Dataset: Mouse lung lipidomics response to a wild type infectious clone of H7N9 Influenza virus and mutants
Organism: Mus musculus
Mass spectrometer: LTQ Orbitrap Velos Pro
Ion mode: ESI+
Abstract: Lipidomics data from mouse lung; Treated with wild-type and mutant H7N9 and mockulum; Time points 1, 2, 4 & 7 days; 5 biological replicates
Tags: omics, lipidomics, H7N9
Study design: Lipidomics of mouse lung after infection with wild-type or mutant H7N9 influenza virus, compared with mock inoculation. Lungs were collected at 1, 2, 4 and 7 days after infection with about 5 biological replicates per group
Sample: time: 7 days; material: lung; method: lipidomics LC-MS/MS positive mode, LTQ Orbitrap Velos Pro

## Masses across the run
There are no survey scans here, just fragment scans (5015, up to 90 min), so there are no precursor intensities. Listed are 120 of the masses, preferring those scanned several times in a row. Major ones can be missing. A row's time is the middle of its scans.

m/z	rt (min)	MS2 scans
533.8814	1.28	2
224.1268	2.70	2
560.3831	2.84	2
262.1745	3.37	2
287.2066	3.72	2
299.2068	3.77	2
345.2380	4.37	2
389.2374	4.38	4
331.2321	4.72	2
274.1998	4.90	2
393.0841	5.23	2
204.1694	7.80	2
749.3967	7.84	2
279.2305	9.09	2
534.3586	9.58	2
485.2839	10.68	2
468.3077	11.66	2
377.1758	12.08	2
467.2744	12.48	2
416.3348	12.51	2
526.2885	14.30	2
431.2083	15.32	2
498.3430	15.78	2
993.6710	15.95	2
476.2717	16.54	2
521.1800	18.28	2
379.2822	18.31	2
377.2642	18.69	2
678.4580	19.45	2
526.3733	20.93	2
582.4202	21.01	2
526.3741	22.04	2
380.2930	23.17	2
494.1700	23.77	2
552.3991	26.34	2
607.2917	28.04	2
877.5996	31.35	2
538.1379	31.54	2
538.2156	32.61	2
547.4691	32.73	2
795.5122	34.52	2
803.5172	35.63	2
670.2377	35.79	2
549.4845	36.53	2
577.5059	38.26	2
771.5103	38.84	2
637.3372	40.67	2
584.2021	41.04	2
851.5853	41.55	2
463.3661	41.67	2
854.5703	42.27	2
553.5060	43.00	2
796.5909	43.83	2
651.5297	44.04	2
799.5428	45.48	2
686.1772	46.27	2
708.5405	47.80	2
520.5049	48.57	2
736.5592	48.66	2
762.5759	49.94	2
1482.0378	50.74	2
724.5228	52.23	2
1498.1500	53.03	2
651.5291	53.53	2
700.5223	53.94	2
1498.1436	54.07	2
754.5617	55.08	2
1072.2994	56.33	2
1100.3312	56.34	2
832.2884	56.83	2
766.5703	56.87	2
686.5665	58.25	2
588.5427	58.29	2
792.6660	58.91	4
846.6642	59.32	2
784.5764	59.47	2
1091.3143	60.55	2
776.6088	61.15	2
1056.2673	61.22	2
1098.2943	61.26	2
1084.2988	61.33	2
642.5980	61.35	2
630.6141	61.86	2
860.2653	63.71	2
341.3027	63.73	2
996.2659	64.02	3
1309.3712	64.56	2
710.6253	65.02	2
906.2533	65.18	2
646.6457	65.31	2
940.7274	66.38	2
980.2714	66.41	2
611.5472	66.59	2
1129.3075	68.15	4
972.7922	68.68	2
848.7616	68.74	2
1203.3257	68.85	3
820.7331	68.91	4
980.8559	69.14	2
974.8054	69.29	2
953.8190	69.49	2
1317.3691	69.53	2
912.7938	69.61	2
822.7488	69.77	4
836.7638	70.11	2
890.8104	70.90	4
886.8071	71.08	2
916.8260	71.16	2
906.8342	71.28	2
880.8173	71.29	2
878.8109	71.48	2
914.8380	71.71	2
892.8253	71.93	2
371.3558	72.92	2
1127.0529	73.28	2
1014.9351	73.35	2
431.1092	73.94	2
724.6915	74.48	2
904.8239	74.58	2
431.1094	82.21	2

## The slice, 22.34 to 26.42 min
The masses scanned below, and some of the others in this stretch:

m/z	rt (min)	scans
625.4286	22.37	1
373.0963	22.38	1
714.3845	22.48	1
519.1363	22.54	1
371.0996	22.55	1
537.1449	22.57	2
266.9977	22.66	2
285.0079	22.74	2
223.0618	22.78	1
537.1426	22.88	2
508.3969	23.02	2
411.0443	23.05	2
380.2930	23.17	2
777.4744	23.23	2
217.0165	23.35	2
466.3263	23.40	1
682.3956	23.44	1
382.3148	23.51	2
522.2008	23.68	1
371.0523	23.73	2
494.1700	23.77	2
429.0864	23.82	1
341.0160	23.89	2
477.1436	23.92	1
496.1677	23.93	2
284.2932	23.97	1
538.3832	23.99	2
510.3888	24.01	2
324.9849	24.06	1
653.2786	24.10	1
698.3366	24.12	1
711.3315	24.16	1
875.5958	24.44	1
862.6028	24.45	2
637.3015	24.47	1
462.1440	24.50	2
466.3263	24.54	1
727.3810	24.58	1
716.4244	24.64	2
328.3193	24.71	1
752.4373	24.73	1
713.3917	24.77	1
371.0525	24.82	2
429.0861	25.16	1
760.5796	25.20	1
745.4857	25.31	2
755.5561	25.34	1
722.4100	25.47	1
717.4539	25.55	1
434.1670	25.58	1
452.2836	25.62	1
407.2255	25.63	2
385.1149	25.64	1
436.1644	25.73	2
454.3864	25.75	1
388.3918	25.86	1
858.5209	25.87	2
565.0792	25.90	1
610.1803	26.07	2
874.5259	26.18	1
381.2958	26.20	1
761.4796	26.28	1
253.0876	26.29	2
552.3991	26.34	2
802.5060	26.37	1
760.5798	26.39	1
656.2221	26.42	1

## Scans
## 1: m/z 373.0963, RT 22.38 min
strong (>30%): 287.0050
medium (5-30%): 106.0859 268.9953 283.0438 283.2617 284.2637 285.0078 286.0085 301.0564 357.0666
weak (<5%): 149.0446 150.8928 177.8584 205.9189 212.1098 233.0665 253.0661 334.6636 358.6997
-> Small ions: 106.0859 C4H12NO2+. Candidate ion formulas, none certain: C13H17N4O9+, score 0.12. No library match.

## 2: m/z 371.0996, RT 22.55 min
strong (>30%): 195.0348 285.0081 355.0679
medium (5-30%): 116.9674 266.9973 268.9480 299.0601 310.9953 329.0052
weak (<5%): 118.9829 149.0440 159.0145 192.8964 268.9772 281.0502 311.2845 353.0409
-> Likely siloxane background ion. Confidence 0.95.

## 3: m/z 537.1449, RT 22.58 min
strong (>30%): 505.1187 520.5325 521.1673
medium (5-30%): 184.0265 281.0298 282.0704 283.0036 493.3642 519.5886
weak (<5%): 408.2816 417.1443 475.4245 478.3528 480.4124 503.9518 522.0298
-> Likely siloxane background ion. This scan alone may not settle the call. Confidence 0.93.

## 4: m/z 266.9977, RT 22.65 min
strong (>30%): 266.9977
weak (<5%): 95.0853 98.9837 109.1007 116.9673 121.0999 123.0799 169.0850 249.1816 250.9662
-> No confident formula. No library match.

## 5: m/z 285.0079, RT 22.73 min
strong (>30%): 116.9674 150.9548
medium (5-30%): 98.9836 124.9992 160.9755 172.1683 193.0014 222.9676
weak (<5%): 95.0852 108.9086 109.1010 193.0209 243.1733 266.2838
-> Likely inorganic or metal-containing ion. Confidence 0.80.

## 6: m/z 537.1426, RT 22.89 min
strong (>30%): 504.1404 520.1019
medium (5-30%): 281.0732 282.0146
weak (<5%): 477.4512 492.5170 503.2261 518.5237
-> Likely siloxane background ion. This scan alone may not settle the call. Confidence 0.93.

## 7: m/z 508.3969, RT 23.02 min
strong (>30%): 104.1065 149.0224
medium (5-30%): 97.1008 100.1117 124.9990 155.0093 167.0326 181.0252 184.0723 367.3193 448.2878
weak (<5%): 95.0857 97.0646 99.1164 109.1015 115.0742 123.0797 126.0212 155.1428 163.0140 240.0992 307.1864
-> Best ion formula, uncertain: C30H54NO5+. This scan alone may not settle the call. Confidence 0.68.
Peak formulas, by exact mass: m/z 367.3193 C23H43O3+; m/z 167.0326 C8H7O4+; m/z 149.0224 C8H5O3+; m/z 104.1065 C5H14NO+; m/z 100.1117 C6H14N+; m/z 97.1008 C7H13+

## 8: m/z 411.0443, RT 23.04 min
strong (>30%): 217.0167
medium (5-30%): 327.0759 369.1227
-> Likely inorganic or metal-containing ion. This scan alone may not settle the call. Confidence 0.73.

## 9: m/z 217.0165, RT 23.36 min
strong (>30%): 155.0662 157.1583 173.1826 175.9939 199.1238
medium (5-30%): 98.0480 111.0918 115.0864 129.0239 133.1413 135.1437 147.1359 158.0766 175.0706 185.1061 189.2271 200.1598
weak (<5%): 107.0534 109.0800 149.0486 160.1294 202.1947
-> No confident formula. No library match.

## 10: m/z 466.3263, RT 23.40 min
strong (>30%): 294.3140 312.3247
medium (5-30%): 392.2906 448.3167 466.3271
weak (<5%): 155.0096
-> C23H49NO6P+; most likely C23H48NO6P as [M+H]+. No structure assigned. Confidence 0.98. Likely class: Glycerophospholipids.
Peak formulas, by exact mass: m/z 466.3271 C23H49NO6P+ (precursor); m/z 448.3167 C23H47NO5P+ (H2O lost); m/z 392.2906 C20H43NO4P+ (C3H6O2 lost); m/z 312.3247 C20H42NO+; m/z 294.3140 C20H40N+

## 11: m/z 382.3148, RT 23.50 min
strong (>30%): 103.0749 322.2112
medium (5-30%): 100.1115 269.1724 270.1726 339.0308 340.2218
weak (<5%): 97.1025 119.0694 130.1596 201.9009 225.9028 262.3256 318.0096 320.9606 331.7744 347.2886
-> Small ions: 103.0749 C5H11O2+, 100.1115 C6H14N+. No confident formula. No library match.

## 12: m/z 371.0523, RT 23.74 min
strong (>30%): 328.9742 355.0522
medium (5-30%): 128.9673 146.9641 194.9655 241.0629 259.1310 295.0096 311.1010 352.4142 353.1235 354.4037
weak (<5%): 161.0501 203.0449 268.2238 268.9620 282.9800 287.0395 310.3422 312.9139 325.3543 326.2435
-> Likely metal adduct ion. This scan alone may not settle the call. Confidence 0.76.

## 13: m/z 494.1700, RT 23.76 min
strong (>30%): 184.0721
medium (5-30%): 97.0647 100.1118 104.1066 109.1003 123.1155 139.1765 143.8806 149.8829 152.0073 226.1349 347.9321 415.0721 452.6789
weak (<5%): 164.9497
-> Small ions: 123.1155 C9H15+, 109.1003 C8H13+, 104.1066 C5H14NO+, 100.1118 C6H14N+, 97.0647 C6H9O+. No confident formula. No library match.

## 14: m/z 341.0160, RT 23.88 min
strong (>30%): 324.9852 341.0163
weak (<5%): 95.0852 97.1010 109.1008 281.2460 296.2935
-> Candidate ion formulas, none certain: C10H15O9P2+, score 0.55; C14H14ClN2O2S2+, score 0.20. The first would be C10H14O9P2 as [M+H]+. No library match.

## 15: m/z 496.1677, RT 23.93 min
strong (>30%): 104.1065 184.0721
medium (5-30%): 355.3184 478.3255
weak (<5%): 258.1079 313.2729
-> Small ions: 104.1065 C5H14NO+. Candidate ion formulas, none certain: C25H26N3O8+, score 0.26. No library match.

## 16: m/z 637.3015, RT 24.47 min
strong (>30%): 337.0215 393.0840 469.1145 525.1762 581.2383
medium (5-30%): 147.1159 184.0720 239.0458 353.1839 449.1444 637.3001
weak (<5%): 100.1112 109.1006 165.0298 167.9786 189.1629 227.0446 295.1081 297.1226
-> Best ion formula, uncertain: C33H51O8P2+. Confidence 0.58.
Structure candidates for C33H50O8P2 [M+H]+, most likely first: 0.28 CC(C)(C)c1ccc(OP2(=O)OCC3(CO2)COP(=O)(Oc2ccc(C(C)(C)C)cc2C(C)(C)C)OC3)c(C(C)(C)C)c1; 0.72 other
Peak formulas, by exact mass: m/z 637.3001 C33H51O8P2+ (precursor); m/z 581.2383 C29H43O8P2+ (C4H8 lost); m/z 525.1762 C25H35O8P2+; m/z 469.1145 C21H27O8P2+; m/z 393.0840 C15H23O8P2+; m/z 337.0215 C11H15O8P2+; m/z 295.1081 C15H20O4P+; m/z 239.0458 C11H12O4P+; m/z 147.1159 C11H15+

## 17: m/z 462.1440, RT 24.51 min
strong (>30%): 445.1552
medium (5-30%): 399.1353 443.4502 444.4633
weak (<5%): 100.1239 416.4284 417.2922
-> Likely siloxane background ion. This scan alone may not settle the call. Confidence 0.93.

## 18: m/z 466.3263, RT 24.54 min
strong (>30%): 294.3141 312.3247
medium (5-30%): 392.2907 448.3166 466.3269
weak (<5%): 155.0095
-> C23H49NO6P+; most likely C23H48NO6P as [M+H]+. No structure assigned. Confidence 0.98.
Peak formulas, by exact mass: m/z 466.3269 C23H49NO6P+ (precursor); m/z 448.3166 C23H47NO5P+ (H2O lost); m/z 392.2907 C20H43NO4P+ (C3H6O2 lost); m/z 312.3247 C20H42NO+; m/z 294.3141 C20H40N+

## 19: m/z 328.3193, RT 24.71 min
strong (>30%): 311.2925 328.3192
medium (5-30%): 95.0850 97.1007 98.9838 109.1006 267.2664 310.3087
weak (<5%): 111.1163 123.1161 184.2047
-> [M+H]+ of C20H41NO2: NAE 18:0, CCCCCCCCCCCCCCCCCC(=O)NCCO, or an isomer much like it. Confidence 0.98.
Structure candidates for C20H41NO2 [M+H]+, most likely first: 0.40 NAE 18:0, CCCCCCCCCCCCCCCCCC(=O)NCCO; 0.60 other
Peak formulas, by exact mass: m/z 328.3192 C20H42NO2+ (precursor); m/z 311.2925 C20H39O2+ (NH3 lost); m/z 310.3087 C20H40NO+ (H2O lost); m/z 267.2664 C18H35O+ (C2H7NO lost); m/z 123.1161 C9H15+; m/z 109.1006 C8H13+; m/z 97.1007 C7H13+; m/z 95.0850 C7H11+

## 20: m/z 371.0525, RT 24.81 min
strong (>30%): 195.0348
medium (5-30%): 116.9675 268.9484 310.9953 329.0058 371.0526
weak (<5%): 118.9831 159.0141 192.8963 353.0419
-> Likely metal adduct ion. Confidence 0.78.

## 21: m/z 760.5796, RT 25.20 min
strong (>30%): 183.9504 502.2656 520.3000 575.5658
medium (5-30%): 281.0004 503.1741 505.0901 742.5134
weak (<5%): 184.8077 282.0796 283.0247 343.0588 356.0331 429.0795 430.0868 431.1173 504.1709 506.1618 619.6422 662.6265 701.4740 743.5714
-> Composition C42H83NO8P+; not identified further. Some main peaks are unassigned, so the spectrum may be mixed.

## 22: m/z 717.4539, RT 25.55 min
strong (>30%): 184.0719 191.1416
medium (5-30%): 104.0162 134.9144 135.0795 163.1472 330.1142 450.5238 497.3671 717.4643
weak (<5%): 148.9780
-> Small ions: 163.1472 C12H19+. Candidate ion formulas, none certain: C33H71N2O10P2+, score 0.17. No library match.

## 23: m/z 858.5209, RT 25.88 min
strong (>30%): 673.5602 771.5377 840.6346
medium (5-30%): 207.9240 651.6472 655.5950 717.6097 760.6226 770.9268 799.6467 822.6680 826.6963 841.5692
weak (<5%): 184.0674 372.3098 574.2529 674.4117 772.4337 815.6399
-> Composition C46H78NNaO10P+; not identified further. This scan alone may not settle the call.

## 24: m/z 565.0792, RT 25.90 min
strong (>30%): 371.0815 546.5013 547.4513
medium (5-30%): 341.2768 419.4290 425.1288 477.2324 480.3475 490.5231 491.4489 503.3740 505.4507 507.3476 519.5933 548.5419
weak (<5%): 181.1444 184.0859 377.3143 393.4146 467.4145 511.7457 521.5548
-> Tentatively dTDP-D-glucose, Cc1cn(C2CC(O)C(COP(=O)(O)OP(=O)(O)OC3OC(CO)C(O)C(O)C3O)O2)c(=O)[nH]c1=O or a related isomer (C16H26N2O16P2, [M+H]+).

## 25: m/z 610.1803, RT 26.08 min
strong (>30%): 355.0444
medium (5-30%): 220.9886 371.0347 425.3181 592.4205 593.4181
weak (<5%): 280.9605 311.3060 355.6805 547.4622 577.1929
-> Likely siloxane background ion. This scan alone may not settle the call. Confidence 0.93.

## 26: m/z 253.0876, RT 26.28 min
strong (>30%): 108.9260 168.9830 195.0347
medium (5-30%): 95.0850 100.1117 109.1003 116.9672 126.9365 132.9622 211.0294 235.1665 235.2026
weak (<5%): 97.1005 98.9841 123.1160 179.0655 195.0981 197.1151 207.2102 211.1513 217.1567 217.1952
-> Small ions: 109.1003 C8H13+, 95.0850 C7H11+. No confident formula. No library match.

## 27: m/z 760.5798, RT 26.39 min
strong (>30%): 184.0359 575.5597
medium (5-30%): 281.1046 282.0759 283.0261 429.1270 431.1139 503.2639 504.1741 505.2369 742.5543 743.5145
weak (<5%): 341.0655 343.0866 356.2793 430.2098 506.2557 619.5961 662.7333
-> Composition C42H83NO8P+; not identified further. Confidence 0.93.
Peak formulas, by exact mass: m/z 184.0359 C4H11NO5P+

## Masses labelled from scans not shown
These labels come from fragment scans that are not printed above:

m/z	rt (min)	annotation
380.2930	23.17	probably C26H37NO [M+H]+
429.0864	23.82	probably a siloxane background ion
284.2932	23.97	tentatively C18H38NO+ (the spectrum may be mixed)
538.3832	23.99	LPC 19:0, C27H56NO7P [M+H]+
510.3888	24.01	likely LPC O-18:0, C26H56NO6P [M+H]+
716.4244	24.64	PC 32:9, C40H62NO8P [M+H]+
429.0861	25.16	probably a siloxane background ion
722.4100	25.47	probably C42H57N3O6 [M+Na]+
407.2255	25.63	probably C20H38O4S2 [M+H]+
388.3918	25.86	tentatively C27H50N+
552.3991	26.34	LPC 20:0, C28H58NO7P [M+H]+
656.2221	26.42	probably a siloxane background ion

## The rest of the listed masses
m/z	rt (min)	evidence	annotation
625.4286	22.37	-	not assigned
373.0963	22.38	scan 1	not assigned
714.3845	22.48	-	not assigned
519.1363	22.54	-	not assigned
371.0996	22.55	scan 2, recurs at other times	probably a siloxane background ion (perhaps background, or a peak's tail)
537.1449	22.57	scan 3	probably a siloxane background ion
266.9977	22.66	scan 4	not assigned
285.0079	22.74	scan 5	probably an inorganic or metal-containing ion
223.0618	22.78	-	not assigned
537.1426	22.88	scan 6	probably a siloxane background ion
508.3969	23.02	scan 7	tentatively C30H54NO5+
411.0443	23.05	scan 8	probably an inorganic or metal-containing ion
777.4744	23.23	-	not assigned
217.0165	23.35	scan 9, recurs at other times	not assigned (perhaps background, or a peak's tail)
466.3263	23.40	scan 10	probably C23H48NO6P [M+H]+
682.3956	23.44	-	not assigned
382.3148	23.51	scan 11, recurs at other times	not assigned (perhaps background, or a peak's tail)
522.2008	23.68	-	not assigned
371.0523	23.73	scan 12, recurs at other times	probably a metal adduct ion (perhaps background, or a peak's tail)
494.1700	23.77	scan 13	not assigned
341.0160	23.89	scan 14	not assigned
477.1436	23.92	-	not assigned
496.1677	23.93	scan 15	not assigned
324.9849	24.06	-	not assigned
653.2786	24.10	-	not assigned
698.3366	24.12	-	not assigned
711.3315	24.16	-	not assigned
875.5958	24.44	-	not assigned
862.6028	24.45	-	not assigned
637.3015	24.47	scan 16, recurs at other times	tentatively C33H51O8P2+ (perhaps background, or a peak's tail)
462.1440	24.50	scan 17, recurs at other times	probably a siloxane background ion (perhaps background, or a peak's tail)
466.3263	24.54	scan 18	probably C23H48NO6P [M+H]+
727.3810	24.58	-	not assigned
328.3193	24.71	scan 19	NAE 18:0 or an isomer, C20H41NO2 [M+H]+
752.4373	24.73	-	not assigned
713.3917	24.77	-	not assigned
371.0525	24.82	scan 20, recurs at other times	probably a metal adduct ion (perhaps background, or a peak's tail)
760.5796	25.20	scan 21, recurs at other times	probably C42H83NO8P+ (the spectrum may be mixed) (perhaps background, or a peak's tail)
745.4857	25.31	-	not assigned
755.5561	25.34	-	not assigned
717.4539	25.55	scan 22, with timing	probably [M+NH4]+ of the molecule that gives 722.4100 (C42H57N3O6)
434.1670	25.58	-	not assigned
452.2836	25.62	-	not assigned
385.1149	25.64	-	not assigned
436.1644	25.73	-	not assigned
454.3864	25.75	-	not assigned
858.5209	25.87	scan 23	probably C46H78NNaO10P+
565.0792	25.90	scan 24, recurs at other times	tentatively dTDP-D-glucose or an isomer, C16H26N2O16P2 [M+H]+ (perhaps background, or a peak's tail)
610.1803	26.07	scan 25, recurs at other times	probably a siloxane background ion (perhaps background, or a peak's tail)
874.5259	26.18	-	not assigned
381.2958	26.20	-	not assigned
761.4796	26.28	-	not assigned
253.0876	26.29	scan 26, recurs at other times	not assigned (perhaps background, or a peak's tail)
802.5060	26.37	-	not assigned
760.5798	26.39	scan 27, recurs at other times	C42H83NO8P+ (perhaps background, or a peak's tail)

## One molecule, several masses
- At 25.47 min, 2 masses probably come from one molecule, C42H57N3O6: 722.4100 [M+Na]+ and 717.4539 [M+NH4]+.